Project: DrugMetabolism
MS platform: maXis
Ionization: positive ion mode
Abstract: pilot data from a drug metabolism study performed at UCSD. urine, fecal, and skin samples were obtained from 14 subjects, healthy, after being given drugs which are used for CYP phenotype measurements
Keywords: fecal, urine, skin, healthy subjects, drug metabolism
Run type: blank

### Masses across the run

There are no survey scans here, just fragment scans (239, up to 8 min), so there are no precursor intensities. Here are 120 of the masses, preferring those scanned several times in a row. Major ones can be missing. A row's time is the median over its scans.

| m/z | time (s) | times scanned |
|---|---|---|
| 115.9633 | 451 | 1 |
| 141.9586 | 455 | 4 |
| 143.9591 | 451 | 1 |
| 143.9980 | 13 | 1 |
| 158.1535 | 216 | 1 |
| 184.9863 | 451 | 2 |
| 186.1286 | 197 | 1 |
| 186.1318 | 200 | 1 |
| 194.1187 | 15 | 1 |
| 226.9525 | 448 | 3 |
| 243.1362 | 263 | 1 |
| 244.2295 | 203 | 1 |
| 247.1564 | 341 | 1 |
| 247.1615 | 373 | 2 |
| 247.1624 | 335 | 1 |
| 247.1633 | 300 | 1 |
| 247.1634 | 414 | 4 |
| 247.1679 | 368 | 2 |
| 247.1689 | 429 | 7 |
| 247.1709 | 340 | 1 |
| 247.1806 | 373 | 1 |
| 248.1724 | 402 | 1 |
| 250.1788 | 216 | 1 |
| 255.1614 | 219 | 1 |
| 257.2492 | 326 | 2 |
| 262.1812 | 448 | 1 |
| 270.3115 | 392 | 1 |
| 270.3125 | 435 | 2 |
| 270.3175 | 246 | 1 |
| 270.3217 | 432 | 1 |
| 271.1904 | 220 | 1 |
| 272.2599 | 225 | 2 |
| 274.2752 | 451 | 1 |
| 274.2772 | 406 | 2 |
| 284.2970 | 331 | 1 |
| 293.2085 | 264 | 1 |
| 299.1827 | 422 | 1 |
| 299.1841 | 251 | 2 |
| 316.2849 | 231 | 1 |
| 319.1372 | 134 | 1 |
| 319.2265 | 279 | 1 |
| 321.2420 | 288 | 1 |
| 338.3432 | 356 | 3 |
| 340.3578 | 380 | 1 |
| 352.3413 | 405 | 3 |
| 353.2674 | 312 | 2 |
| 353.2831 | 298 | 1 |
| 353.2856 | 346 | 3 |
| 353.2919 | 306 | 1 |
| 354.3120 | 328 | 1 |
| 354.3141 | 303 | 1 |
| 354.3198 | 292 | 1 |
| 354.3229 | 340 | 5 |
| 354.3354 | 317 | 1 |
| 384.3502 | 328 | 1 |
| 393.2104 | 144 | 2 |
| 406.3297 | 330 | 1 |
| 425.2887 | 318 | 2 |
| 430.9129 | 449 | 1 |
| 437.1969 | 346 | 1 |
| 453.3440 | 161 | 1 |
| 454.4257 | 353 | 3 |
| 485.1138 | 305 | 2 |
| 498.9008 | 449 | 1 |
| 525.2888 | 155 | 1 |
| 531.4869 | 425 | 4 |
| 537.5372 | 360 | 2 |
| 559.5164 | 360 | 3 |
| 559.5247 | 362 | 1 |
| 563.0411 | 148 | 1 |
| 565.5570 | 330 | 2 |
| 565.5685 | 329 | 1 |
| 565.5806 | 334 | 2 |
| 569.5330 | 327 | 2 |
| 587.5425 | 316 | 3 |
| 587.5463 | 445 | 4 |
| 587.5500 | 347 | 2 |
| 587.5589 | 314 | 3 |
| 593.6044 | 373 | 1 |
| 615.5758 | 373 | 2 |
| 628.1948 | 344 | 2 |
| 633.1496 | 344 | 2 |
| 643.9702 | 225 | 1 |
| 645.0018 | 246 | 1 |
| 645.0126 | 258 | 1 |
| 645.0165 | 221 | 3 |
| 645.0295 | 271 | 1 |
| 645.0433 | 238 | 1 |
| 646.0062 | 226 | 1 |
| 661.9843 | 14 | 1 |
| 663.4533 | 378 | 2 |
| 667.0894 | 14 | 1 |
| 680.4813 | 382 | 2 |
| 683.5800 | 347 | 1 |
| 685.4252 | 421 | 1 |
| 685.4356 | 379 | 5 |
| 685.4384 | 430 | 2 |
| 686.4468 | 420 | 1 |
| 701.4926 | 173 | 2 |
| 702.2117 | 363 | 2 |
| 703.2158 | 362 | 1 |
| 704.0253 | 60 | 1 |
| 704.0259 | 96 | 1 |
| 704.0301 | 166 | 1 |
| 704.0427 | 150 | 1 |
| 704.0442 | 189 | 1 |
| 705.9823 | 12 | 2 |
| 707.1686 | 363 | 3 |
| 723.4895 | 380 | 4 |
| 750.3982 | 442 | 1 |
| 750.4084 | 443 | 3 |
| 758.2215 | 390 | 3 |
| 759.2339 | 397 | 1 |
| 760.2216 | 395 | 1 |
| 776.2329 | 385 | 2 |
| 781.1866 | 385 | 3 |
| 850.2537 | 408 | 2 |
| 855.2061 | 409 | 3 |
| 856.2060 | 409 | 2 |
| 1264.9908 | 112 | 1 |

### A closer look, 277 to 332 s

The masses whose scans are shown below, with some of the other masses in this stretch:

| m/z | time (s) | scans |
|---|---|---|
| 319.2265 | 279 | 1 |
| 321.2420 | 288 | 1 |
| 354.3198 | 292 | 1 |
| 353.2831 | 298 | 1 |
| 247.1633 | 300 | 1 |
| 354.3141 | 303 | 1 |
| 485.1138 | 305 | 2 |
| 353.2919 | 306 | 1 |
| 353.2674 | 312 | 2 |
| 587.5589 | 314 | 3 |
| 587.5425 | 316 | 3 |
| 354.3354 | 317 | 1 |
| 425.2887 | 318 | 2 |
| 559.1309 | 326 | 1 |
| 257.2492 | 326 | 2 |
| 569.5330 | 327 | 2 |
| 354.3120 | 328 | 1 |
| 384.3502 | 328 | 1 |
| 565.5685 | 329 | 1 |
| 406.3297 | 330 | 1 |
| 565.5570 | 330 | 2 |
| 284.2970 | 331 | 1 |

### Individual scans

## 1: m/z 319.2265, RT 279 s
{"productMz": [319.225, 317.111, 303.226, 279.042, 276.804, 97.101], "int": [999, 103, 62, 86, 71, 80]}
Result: Best ion formula, uncertain: C20H31O3+.

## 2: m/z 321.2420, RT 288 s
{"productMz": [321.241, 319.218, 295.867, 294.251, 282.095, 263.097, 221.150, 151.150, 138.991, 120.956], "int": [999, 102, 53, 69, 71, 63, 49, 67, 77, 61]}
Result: Best ion formula, uncertain: C20H33O3+. A better scan would help confirm this.

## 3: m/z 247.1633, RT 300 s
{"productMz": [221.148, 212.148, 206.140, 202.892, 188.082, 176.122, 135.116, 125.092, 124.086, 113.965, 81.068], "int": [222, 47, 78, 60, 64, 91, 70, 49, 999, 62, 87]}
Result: Possibly a dimer of the ion at 124.086. Candidate ion formulas, none certain: C11H23N2O4+ 0.09.

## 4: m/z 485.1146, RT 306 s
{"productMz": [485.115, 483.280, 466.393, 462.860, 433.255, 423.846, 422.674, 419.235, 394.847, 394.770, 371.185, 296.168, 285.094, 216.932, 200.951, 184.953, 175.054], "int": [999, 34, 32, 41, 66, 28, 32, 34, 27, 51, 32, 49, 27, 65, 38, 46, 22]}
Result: Best ion formula, uncertain: C23H21F3N2NaO3S+. This ion alone may not settle the call.

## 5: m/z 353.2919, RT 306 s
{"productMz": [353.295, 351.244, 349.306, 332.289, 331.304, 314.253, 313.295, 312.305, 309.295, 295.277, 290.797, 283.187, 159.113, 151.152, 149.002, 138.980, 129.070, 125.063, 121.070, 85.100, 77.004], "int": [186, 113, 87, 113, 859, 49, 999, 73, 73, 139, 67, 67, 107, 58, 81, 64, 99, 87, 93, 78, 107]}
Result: Low-mass fragments fit 129.070 C10H9+, 85.100 C6H13+.

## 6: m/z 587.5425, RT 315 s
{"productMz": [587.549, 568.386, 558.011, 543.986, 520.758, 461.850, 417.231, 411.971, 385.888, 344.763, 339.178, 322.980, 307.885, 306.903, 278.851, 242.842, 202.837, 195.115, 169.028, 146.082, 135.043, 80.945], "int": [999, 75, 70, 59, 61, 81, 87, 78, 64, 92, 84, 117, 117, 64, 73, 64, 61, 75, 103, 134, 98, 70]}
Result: Best ion formula, uncertain: C36H72N2NaO2+. This ion alone may not settle the call.

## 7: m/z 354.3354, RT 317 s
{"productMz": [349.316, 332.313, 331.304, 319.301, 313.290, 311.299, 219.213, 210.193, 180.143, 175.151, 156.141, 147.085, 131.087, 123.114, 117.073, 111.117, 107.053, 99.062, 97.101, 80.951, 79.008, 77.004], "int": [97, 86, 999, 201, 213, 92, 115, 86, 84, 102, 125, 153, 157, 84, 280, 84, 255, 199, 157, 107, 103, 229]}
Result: Ion formula C22H44NO2+; adduct and structure open. A better scan would help confirm this. Much of the strong signal is not assigned to this ion.

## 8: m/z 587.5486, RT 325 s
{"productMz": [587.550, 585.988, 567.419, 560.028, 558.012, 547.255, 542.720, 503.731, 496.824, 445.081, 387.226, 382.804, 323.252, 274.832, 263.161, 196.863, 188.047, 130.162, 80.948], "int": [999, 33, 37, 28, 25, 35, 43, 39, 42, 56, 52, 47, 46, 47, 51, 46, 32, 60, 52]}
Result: Ion formula C36H72N2NaO2+; adduct and structure open. This ion alone may not settle the call.

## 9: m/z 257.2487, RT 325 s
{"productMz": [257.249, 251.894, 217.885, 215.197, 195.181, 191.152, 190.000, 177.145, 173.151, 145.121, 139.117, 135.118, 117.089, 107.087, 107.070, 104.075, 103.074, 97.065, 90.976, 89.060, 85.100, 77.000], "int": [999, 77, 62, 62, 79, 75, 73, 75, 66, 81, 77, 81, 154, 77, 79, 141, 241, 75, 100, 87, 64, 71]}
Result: Best ion formula, uncertain: C16H33O2+.

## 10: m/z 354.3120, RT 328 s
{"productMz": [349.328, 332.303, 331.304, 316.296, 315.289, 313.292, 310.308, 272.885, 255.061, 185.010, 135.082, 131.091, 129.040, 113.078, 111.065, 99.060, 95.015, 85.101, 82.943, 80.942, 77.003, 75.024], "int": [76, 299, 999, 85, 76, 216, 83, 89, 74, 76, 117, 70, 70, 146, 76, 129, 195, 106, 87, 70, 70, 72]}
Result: Low-mass fragments fit 85.101 C6H13+.

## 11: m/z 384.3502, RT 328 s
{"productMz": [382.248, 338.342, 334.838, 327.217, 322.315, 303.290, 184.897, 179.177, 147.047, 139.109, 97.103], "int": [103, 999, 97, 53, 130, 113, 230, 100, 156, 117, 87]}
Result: Ion formula C23H46NO3+; adduct and structure open. A better scan would help confirm this. (p = 0.93).
Peaks:
  338.342 C22H44NO+
  303.290 C18H39O3+
  179.177 C13H23+

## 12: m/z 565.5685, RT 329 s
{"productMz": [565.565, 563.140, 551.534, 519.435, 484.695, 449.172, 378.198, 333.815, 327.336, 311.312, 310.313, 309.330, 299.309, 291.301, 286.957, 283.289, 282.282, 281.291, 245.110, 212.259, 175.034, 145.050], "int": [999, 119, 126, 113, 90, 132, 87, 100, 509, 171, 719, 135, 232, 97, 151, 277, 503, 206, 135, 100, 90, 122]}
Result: Best ion formula, uncertain: C36H73N2O2+.

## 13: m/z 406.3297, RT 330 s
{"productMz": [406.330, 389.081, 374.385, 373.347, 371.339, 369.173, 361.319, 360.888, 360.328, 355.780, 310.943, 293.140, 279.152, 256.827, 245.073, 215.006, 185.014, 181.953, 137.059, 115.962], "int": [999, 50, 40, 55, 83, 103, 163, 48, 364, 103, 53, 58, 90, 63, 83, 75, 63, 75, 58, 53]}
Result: Best ion formula, uncertain: C25H44NO3+. A better scan would help confirm this.

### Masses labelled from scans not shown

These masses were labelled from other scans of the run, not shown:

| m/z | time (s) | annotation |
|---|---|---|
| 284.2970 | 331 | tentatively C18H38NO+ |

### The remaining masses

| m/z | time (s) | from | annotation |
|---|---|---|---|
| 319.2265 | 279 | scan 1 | tentatively C20H31O3+ |
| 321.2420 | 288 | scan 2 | tentatively C20H33O3+ |
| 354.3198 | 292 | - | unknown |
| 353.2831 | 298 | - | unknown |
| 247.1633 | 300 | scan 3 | unknown |
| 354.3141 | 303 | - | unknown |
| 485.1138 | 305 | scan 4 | tentatively C23H21F3N2NaO3S+ |
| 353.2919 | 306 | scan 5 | unknown |
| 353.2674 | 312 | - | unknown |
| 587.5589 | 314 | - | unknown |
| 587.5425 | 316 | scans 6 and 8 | tentatively C36H72N2NaO2+ |
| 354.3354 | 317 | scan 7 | probably C22H44NO2+ (the spectrum may be mixed) |
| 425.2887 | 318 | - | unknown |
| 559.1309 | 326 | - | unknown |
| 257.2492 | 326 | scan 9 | tentatively C16H33O2+ |
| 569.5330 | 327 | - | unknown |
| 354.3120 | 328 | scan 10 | unknown |
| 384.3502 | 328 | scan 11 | probably C23H46NO3+ |
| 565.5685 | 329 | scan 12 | tentatively C36H73N2O2+ |
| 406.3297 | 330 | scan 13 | tentatively C25H44NO3+ |
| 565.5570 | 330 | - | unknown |